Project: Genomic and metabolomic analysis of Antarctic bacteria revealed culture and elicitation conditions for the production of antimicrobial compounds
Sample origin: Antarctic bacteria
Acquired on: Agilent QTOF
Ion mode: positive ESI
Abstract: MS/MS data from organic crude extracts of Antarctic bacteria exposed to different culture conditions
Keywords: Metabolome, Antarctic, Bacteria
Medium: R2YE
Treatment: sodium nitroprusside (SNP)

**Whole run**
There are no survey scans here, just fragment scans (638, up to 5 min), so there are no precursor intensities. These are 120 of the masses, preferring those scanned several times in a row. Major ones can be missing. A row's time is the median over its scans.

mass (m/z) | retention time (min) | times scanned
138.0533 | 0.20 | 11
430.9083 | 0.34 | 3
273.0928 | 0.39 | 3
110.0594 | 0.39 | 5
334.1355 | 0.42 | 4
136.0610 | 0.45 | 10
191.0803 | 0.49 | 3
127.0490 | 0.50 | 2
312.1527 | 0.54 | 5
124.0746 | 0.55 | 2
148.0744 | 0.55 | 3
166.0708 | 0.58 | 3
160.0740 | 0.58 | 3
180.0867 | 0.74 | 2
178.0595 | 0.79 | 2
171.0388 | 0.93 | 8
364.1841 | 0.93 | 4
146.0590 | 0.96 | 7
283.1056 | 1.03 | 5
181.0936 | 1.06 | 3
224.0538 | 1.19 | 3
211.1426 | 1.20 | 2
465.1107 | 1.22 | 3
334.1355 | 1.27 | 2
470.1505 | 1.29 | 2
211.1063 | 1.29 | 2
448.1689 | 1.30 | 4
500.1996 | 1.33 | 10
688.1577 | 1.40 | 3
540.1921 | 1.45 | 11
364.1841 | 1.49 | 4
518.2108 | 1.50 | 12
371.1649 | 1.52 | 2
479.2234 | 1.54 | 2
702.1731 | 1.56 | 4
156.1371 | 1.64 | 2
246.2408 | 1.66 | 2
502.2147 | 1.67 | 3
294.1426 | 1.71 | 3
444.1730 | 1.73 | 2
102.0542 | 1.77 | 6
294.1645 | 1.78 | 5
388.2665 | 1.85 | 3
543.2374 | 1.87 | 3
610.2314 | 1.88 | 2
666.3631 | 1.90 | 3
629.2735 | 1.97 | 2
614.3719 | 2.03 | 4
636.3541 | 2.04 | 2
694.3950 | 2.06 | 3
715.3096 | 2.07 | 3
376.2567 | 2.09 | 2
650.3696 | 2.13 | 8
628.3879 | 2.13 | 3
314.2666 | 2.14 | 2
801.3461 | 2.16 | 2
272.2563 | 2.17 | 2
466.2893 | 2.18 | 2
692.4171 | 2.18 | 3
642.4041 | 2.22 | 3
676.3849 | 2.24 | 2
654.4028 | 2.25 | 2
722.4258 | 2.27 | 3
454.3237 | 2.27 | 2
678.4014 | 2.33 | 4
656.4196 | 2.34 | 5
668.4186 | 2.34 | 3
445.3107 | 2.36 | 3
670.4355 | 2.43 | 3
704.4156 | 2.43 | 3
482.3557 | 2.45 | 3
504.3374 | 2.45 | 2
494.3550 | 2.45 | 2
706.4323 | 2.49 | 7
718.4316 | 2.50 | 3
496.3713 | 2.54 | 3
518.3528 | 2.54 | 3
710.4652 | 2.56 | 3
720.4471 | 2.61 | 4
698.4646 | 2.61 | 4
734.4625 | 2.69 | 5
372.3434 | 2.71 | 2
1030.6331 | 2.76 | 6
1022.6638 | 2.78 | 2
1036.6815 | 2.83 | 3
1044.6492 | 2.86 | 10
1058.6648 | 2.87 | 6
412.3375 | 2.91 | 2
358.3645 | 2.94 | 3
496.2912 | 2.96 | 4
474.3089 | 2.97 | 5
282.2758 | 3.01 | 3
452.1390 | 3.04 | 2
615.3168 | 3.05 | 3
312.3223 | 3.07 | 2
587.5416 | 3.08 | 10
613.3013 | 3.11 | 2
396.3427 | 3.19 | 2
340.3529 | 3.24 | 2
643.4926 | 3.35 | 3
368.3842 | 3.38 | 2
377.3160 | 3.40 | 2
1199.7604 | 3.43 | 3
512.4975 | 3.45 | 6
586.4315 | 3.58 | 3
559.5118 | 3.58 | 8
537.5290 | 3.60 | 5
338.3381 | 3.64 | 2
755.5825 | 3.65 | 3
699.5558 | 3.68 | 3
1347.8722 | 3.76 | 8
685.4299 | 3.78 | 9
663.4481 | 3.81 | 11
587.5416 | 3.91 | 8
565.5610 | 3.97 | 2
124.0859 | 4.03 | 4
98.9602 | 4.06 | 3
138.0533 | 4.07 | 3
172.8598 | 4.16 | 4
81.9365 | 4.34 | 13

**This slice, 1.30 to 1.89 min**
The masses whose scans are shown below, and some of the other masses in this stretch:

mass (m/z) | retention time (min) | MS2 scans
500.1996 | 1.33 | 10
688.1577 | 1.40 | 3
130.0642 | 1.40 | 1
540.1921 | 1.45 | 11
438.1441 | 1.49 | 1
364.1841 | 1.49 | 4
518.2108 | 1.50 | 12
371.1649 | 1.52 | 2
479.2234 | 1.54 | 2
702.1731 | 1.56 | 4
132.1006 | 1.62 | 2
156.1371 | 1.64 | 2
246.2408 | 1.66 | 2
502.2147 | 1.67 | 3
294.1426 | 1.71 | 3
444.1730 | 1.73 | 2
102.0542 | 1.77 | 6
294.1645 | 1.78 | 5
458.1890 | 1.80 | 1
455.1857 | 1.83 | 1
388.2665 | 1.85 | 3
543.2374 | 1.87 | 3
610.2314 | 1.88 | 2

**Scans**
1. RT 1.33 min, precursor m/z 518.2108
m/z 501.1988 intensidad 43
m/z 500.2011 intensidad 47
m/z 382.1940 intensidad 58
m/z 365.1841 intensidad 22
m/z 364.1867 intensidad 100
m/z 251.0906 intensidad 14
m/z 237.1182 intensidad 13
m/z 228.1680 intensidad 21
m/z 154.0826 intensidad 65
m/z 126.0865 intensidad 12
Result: Assigned product ions: 382.1940 C18H28N3O6+, 154.0826 C3H12N3O4+. Likely formula C25H31N3O9 ([M+H]+, ion C25H32N3O9+). Estimated probability 0.74.
Possible structures for C25H31N3O9 [M+H]+ (probability):
  O=C(O)CCC(=O)N(CCCCNC(=O)c1cccc(O)c1O)CCCNC(=O)c1cccc(O)c1O 21%
  none of these 79%

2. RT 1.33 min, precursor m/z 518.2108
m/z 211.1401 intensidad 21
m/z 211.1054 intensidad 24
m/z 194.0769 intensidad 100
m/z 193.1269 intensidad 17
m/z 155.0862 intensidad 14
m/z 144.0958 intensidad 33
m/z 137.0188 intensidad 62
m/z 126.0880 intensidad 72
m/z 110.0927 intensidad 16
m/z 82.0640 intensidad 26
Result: Likely formula C25H31N3O9 ([M+H]+, ion C25H32N3O9+). A better scan would help confirm this. Estimated probability 0.71.
Possible structures for C25H31N3O9 [M+H]+ (probability):
  O=C(O)CCC(=O)N(CCCCNC(=O)c1cccc(O)c1O)CCCNC(=O)c1cccc(O)c1O 13%
  none of these 87%

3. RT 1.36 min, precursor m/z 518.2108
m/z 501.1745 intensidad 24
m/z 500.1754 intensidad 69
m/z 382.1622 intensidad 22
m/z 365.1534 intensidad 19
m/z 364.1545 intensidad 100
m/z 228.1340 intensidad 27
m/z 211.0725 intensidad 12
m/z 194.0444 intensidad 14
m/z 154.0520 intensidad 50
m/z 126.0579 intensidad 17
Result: Likely formula C25H31N3O9 ([M+H]+, ion C25H32N3O9+). A better scan would help confirm this. Estimated probability 0.71.
Possible structures for C25H31N3O9 [M+H]+ (probability):
  O=C(O)CCC(=O)N(CCCCNC(=O)c1cccc(O)c1O)CCCNC(=O)c1cccc(O)c1O 13%
  none of these 87%

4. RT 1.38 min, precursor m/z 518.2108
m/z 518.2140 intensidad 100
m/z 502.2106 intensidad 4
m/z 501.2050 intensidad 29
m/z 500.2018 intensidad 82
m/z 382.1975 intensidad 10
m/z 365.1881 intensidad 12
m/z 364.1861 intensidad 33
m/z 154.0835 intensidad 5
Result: Likely formula C25H31N3O9 ([M+H]+, ion C25H32N3O9+). A better scan would help confirm this. Estimated probability 0.71.
Possible structures for C25H31N3O9 [M+H]+ (probability):
  O=C(O)CCC(=O)N(CCCCNC(=O)c1cccc(O)c1O)CCCNC(=O)c1cccc(O)c1O 13%
  none of these 87%

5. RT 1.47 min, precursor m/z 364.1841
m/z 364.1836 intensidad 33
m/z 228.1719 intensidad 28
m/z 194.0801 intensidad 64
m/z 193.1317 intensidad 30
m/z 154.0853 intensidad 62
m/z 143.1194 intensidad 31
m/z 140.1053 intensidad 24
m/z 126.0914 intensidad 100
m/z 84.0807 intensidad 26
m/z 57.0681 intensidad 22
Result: Tentative formulas, best first: C18H26N3O5+ 0.11. Low-mass fragments fit 84.0807 C5H10N+, 57.0681 C4H9+. Commonly read as 84.0807 (lysine or pipecolate immonium), though other structures fit.

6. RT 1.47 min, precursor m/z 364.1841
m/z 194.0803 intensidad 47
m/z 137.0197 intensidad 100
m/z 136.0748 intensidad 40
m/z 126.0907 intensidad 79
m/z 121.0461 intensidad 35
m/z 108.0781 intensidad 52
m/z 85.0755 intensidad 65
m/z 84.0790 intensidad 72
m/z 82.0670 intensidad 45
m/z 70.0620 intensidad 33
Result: Low-mass fragments fit 85.0755 C4H9N2+, 84.0790 C5H10N+. Commonly read as 84.0790 (lysine or pipecolate immonium), though other structures fit.

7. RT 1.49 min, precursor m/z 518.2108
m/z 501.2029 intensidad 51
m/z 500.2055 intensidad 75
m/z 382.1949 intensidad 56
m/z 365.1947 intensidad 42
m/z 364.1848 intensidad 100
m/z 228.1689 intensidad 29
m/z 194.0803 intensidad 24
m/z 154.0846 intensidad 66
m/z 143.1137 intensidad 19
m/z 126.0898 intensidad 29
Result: Likely formula C25H31N3O9 ([M+H]+, ion C25H32N3O9+). Estimated probability 0.73.
Possible structures for C25H31N3O9 [M+H]+ (probability):
  O=C(O)CCC(=O)N(CCCCNC(=O)c1cccc(O)c1O)CCCNC(=O)c1cccc(O)c1O 21%
  none of these 79%

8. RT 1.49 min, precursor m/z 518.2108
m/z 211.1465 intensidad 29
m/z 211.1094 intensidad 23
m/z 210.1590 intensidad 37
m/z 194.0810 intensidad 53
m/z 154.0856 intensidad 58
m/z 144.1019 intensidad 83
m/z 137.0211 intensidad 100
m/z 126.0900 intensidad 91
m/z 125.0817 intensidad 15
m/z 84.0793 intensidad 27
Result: Likely formula C25H31N3O9 ([M+H]+, ion C25H32N3O9+). A better scan would help confirm this. Estimated probability 0.71.
Possible structures for C25H31N3O9 [M+H]+ (probability):
  O=C(O)CCC(=O)N(CCCCNC(=O)c1cccc(O)c1O)CCCNC(=O)c1cccc(O)c1O 13%
  none of these 87%

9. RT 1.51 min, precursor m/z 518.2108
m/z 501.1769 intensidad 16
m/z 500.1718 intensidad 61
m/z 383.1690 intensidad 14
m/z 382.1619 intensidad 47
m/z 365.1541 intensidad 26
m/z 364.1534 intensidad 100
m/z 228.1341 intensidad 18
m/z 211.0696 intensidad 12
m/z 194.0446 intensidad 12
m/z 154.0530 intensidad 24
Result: Likely formula C25H31N3O9 ([M+H]+, ion C25H32N3O9+). A better scan would help confirm this. Estimated probability 0.71.
Possible structures for C25H31N3O9 [M+H]+ (probability):
  O=C(O)CCC(=O)N(CCCCNC(=O)c1cccc(O)c1O)CCCNC(=O)c1cccc(O)c1O 13%
  none of these 87%

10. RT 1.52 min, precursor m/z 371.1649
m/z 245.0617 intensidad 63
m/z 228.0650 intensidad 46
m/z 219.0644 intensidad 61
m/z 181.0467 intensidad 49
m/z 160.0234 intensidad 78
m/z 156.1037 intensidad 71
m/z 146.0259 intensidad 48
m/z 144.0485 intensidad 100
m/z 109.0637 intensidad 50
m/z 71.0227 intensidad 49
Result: Low-mass fragments fit 71.0227 C2H3N2O+.

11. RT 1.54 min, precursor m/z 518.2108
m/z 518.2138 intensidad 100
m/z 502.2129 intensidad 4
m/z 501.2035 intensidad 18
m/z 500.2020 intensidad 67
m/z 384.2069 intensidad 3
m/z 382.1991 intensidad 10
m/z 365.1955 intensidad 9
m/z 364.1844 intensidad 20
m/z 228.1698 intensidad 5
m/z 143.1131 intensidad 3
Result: Likely formula C25H31N3O9 ([M+H]+, ion C25H32N3O9+). A better scan would help confirm this. Estimated probability 0.71.
Possible structures for C25H31N3O9 [M+H]+ (probability):
  O=C(O)CCC(=O)N(CCCCNC(=O)c1cccc(O)c1O)CCCNC(=O)c1cccc(O)c1O 13%
  none of these 87%

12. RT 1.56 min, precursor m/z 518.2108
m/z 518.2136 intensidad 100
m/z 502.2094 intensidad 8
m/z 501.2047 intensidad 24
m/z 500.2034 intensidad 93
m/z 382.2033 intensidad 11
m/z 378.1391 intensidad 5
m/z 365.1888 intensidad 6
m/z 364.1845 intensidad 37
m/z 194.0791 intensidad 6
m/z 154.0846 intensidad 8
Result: Likely formula C25H31N3O9 ([M+H]+, ion C25H32N3O9+). A better scan would help confirm this. Estimated probability 0.71.
Possible structures for C25H31N3O9 [M+H]+ (probability):
  O=C(O)CCC(=O)N(CCCCNC(=O)c1cccc(O)c1O)CCCNC(=O)c1cccc(O)c1O 13%
  none of these 87%

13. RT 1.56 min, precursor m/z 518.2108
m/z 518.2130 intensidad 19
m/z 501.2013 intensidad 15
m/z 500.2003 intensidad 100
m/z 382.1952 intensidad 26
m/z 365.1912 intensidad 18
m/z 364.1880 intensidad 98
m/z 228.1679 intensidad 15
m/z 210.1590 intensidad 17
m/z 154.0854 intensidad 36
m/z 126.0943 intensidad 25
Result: Assigned product ions: 500.2003 C25H30N3O8+, 154.0854 C8H12NO2+. Likely formula C25H31N3O9 ([M+H]+, ion C25H32N3O9+). Estimated probability 0.74.
Possible structures for C25H31N3O9 [M+H]+ (probability):
  O=C(O)CCC(=O)N(CCCCNC(=O)c1cccc(O)c1O)CCCNC(=O)c1cccc(O)c1O 21%
  none of these 79%

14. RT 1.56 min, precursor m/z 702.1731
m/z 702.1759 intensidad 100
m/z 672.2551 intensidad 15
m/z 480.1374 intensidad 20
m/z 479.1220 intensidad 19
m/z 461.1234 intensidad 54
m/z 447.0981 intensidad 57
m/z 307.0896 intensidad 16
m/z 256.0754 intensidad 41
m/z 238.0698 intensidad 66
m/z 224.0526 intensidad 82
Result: The ion is C31H32N3O16+. A better scan would help confirm this. Estimated probability 0.95.

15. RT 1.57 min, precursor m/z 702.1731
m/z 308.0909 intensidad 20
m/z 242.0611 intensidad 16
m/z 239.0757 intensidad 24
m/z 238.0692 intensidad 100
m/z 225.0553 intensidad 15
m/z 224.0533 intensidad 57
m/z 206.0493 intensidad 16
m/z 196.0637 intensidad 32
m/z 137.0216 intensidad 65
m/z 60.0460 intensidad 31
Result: Fragments: 238.0692 C11H12NO5+, 224.0533 C10H10NO5+. Ion formula probably C31H32N3O16+. Estimated probability 0.58.
Possible structures for C31H31N3O16 [M+H]+ (probability):
  COC(=O)C(COC(=O)C(COC(=O)C(CO)NC(=O)c1cccc(O)c1O)NC(=O)c1cccc(O)c1O)NC(=O)c1cccc(O)c1O (in silico) 11%
  none of these 89%

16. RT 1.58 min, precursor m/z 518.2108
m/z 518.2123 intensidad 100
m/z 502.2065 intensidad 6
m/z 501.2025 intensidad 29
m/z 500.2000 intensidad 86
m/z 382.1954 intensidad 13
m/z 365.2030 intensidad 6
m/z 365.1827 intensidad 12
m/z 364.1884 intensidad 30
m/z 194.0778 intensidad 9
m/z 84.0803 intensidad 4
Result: Likely formula C25H31N3O9 ([M+H]+, ion C25H32N3O9+). A better scan would help confirm this. Estimated probability 0.71.
Possible structures for C25H31N3O9 [M+H]+ (probability):
  O=C(O)CCC(=O)N(CCCCNC(=O)c1cccc(O)c1O)CCCNC(=O)c1cccc(O)c1O 13%
  none of these 87%

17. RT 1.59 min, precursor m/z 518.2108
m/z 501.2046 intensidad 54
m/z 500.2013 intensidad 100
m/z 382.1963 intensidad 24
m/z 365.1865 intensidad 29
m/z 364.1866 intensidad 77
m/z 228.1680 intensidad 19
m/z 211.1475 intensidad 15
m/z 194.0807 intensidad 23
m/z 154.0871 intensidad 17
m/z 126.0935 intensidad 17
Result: Likely formula C25H31N3O9 ([M+H]+, ion C25H32N3O9+). A better scan would help confirm this. Estimated probability 0.71.
Possible structures for C25H31N3O9 [M+H]+ (probability):
  O=C(O)CCC(=O)N(CCCCNC(=O)c1cccc(O)c1O)CCCNC(=O)c1cccc(O)c1O 13%
  none of these 87%

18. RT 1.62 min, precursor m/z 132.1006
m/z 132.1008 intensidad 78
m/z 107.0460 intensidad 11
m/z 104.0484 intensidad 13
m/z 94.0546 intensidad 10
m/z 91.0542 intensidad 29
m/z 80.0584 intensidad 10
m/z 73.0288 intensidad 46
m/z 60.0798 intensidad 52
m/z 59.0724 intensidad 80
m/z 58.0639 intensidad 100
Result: The ion is C6H14NO2+. A better scan would help confirm this. Estimated probability 0.97.
Possible structures (probability):
  (2-hydroxy-3-oxopropyl)-trimethylazanium, C[N+](C)(C)CC(O)C=O as [M]+ 16%
  Beta-alanine betaine, C[N+](C)(C)CCC(=O)[O-] as [M+H]+ 7%
  none of these 77%

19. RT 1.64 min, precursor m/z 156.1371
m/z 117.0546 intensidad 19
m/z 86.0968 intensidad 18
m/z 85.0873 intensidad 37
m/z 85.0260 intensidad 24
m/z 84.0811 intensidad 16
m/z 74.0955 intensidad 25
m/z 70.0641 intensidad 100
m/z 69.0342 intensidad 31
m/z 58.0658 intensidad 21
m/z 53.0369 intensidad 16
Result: Assigned product ions: 74.0955 C4H12N+, 70.0641 C4H8N+, 69.0342 C4H5O+, 58.0658 C3H8N+. Ion formula probably C9H18NO+. Estimated probability 0.83.

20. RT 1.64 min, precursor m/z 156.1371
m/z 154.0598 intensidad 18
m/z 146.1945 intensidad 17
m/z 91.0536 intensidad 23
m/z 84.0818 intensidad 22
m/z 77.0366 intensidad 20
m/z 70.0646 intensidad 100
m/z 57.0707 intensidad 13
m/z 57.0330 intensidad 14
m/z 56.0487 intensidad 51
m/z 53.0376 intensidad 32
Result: Fragments: 84.0818 C5H10N+, 70.0646 C4H8N+, 57.0707 C4H9+, 57.0330 C3H5O+, 56.0487 C3H6N+, 53.0376 C4H5+. Likely formula C9H17NO ([M+H]+, ion C9H18NO+). Estimated probability 0.77.

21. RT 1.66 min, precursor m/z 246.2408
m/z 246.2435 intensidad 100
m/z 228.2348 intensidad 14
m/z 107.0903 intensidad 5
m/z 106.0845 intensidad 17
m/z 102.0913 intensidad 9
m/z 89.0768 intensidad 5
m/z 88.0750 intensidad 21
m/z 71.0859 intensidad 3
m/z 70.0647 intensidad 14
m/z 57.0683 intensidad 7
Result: Assigned product ions: 71.0859 C5H11+, 57.0683 C4H9+. The ion is C14H32NO2+. Estimated probability 1.00.

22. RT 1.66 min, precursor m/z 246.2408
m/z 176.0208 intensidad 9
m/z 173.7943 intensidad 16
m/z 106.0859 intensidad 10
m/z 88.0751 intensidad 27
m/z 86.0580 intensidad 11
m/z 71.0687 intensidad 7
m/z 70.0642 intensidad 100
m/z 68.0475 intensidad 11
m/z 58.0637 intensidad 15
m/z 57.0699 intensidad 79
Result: The ion is C14H32NO2+. A better scan would help confirm this. Estimated probability 0.91.

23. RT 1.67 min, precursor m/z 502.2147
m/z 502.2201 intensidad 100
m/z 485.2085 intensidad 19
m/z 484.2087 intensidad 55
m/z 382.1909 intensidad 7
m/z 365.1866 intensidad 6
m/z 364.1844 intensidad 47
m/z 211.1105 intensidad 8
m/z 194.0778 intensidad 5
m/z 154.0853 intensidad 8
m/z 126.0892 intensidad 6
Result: Tentative formulas, best first: C23H33N3NaO8+ 0.08.

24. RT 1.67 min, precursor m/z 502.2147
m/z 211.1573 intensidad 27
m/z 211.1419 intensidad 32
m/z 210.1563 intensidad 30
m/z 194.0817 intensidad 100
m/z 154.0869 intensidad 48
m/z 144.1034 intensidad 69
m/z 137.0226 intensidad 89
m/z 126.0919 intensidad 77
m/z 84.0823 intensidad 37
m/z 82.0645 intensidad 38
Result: Tentative formulas, best first: C25H32N3O8+ 0.12.

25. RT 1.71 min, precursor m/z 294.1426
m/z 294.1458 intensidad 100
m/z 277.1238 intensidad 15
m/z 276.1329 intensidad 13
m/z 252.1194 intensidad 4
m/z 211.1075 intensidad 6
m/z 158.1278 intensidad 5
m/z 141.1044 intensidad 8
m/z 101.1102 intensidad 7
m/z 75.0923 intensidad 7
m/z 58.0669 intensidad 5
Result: Losses from the precursor: H2O to 276.1329. Low-mass fragments fit 75.0923 C3H11N2+.

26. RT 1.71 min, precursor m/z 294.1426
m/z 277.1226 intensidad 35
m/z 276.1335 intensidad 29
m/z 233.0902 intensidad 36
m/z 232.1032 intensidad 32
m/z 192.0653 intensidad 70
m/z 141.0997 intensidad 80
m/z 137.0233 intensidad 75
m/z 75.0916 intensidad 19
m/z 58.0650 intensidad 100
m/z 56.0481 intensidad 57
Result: Assigned ions: 276.1335 C14H18N3O3+, 233.0902 C12H13N2O3+, 192.0653 C10H10NO3+, 137.0233 C7H5O3+, 58.0650 C3H8N+, 56.0481 C3H6N+. Ion formula probably C14H20N3O4+. Estimated probability 0.70.
Possible structures for C14H19N3O4 [M+H]+ (probability):
  CC1OC(c2cccc(O)c2O)=NC1C(=O)NCCCN (in silico) 13%
  none of these 87%

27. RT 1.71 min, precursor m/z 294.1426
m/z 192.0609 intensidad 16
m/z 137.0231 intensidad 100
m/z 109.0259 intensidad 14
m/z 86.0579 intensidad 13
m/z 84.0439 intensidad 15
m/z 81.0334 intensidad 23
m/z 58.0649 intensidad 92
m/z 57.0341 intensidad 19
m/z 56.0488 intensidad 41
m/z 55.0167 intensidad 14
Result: Assigned product ions: 137.0231 C7H5O3+, 84.0439 C4H6NO+, 81.0334 C5H5O+, 58.0649 C3H8N+, 57.0341 C3H5O+, 56.0488 C3H6N+. Ion formula probably C14H20N3O4+. Estimated probability 0.61.
Possible structures for C14H19N3O4 [M+H]+ (probability):
  CC1OC(c2cccc(O)c2O)=NC1C(=O)NCCCN (in silico) 12%
  none of these 88%

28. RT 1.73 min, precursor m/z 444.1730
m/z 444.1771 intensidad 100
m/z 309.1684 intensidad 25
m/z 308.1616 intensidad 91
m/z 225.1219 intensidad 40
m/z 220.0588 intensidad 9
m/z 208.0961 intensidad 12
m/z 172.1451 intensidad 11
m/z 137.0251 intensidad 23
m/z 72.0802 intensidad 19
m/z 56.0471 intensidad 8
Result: Assigned ions: 225.1219 C11H17N2O3+, 220.0588 C11H10NO4+, 208.0961 C11H14NO3+, 72.0802 C4H10N+. Likely Photobactin, CC1OC(c2cccc(O)c2O)=NC1C(=O)NCCCCNC(=O)c1cccc(O)c1O (C22H25N3O7, [M+H]+). Estimated probability 0.70.
Possible structures for C22H25N3O7 [M+H]+ (probability):
  Photobactin, CC1OC(c2cccc(O)c2O)=NC1C(=O)NCCCCNC(=O)c1cccc(O)c1O 70%
  none of these 30%

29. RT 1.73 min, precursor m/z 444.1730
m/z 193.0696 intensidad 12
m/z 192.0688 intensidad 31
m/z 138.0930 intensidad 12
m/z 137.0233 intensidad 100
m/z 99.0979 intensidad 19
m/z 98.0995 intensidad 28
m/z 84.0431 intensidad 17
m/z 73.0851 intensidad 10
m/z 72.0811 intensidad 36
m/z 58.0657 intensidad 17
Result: Likely formula C22H25N3O7 ([M+H]+, ion C22H26N3O7+). Estimated probability 0.75.
Possible structures for C22H25N3O7 [M+H]+ (probability):
  Photobactin, CC1OC(c2cccc(O)c2O)=NC1C(=O)NCCCCNC(=O)c1cccc(O)c1O 38%
  none of these 62%

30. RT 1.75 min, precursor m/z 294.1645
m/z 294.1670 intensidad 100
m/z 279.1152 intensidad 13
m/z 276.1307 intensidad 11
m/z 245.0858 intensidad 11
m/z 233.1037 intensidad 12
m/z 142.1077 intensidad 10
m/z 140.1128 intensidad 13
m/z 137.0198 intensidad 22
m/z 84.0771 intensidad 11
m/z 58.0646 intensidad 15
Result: Low-mass fragments fit 58.0646 C3H8N+.

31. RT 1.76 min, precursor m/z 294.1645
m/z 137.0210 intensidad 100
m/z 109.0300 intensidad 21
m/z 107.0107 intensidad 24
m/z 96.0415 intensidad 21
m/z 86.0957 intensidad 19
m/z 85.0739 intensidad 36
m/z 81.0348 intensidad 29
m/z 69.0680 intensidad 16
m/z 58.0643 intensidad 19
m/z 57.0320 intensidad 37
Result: Low-mass fragments fit 86.0957 C5H12N+, 81.0348 C5H5O+, 69.0680 C5H9+, 58.0643 C3H8N+, 57.0320 C3H5O+. Commonly read as 86.0957 (leucine or isoleucine immonium), though other structures fit.

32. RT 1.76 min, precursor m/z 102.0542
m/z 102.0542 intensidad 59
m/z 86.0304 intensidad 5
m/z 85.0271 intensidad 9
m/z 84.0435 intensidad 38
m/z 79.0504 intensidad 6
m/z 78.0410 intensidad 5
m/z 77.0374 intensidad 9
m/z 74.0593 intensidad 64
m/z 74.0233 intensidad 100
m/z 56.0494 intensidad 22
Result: Fragment formulas: 74.0593 C3H8NO+, 74.0233 C2H4NO2+. Likely Homoserine lactone, NC1CCOC1=O (C4H7NO2, [M+H]+). Estimated probability 0.76.
Possible structures for C4H7NO2 [M+H]+ (probability):
  Homoserine lactone, NC1CCOC1=O 76%
  none of these 24%

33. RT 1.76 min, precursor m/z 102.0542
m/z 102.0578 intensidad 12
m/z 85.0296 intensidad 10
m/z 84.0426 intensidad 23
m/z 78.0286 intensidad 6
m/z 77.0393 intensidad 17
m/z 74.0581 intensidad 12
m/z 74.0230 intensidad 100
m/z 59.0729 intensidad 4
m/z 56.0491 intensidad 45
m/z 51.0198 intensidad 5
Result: Fragment formulas: 85.0296 C4H5O2+, 84.0426 C4H6NO+, 74.0230 C2H4NO2+, 56.0491 C3H6N+. Likely Homoserine lactone, NC1CCOC1=O (C4H7NO2, [M+H]+). Estimated probability 0.74.
Possible structures for C4H7NO2 [M+H]+ (probability):
  Homoserine lactone, NC1CCOC1=O 74%
  none of these 26%

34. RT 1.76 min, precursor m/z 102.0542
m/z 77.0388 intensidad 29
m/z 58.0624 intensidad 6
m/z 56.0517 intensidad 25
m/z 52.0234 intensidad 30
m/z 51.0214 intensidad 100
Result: Ion formula probably C4H8NO2+. Some main peaks are unassigned, so the spectrum may be mixed.

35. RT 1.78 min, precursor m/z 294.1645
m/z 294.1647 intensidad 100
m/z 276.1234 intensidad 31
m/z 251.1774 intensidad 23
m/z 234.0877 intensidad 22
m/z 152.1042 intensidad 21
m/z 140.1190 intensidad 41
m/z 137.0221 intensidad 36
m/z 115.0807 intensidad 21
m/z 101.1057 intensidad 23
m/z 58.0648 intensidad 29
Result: Low-mass fragments fit 101.1057 C5H13N2+, 58.0648 C3H8N+.

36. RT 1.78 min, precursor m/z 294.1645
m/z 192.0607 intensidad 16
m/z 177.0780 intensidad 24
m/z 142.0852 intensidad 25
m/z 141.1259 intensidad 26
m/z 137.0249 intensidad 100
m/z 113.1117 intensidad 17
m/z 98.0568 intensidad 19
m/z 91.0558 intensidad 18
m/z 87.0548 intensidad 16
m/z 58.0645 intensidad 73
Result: Low-mass fragments fit 87.0548 C3H7N2O+, 58.0645 C3H8N+.

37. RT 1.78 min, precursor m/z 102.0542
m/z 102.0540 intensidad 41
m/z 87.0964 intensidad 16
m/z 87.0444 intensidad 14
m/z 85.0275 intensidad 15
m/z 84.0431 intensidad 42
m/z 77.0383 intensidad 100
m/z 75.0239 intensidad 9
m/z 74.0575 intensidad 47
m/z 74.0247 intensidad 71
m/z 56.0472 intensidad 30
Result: The ion is C4H8NO2+. A better scan would help confirm this.

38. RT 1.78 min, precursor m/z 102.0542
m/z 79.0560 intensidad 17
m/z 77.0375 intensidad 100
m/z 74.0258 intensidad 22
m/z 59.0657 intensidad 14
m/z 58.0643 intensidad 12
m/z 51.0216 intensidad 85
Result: The ion is C4H8NO2+. A better scan would help confirm this. Some main peaks are unassigned, so the spectrum may be mixed.

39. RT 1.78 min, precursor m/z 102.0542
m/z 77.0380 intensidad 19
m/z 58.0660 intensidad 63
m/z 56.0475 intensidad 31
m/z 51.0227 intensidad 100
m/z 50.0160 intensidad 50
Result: Likely formula C4H7NO2 ([M+H]+, ion C4H8NO2+).

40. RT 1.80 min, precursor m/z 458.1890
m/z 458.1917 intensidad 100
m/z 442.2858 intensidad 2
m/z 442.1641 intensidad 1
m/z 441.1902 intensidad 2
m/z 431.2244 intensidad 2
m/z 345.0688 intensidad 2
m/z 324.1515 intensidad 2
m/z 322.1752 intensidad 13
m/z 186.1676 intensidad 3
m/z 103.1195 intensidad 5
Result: Likely formula C23H27N3O7 ([M+H]+, ion C23H28N3O7+). A better scan would help confirm this. Estimated probability 0.87.
Possible structures for C23H27N3O7 [M+H]+ (probability):
  CC1OC(c2cccc(O)c2O)=NC1C(=O)NCCCCCNC(=O)c1cccc(O)c1O (in silico) 17%
  none of these 83%

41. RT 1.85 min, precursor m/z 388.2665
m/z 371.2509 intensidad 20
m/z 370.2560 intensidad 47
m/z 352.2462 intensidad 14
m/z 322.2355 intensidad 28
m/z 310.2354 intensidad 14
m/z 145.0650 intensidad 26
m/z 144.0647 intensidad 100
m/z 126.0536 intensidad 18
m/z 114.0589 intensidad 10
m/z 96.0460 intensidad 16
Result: Losses from the precursor: H2O to 370.2560, 2 H2O to 352.2462.

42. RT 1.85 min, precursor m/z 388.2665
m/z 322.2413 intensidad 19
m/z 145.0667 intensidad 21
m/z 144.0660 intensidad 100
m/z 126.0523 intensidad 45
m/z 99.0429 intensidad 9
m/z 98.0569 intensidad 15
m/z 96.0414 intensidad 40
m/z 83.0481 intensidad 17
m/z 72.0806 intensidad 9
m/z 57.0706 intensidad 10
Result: Low-mass fragments fit 72.0806 C4H10N+, 57.0706 C4H9+.

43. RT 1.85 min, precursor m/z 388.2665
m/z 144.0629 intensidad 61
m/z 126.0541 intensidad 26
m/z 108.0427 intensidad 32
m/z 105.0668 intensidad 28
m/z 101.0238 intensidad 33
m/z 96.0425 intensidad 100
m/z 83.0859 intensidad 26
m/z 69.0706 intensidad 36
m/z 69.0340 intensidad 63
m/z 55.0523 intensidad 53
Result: Low-mass fragments fit 83.0859 C6H11+, 69.0706 C5H9+.

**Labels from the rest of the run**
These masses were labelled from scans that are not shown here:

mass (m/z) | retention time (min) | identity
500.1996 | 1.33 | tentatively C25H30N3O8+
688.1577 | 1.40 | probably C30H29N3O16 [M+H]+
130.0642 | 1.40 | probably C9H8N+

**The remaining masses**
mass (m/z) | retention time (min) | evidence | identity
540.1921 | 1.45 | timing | probably [M+Na]+ of the molecule that gives 518.2108 (C25H31N3O9)
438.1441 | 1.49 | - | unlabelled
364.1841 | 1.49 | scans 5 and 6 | unlabelled
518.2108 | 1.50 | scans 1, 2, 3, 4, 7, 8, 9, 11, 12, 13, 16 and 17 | probably C25H31N3O9 [M+H]+
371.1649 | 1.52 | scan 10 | unlabelled
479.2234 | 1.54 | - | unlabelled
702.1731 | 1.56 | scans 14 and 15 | probably C31H32N3O16+
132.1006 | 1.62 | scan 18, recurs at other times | probably C6H14NO2+ (perhaps background, or a peak's tail)
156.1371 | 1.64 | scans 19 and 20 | probably C9H17NO [M+H]+
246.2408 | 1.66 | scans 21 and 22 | C14H32NO2+
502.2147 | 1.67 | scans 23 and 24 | unlabelled
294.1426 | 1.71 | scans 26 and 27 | tentatively C14H20N3O4+
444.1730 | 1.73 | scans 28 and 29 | likely Photobactin, C22H25N3O7 [M+H]+
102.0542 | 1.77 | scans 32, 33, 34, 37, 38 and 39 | likely Homoserine lactone, C4H7NO2 [M+H]+
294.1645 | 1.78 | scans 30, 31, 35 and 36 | unlabelled
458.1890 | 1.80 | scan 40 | probably C23H27N3O7 [M+H]+
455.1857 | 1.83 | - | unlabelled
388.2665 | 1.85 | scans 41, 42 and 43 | unlabelled
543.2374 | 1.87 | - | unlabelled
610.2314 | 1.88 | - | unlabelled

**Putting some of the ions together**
- At 1.50 min, 2 masses probably come from one molecule, C25H31N3O9: 518.2108 [M+H]+ and 540.1921 [M+Na]+.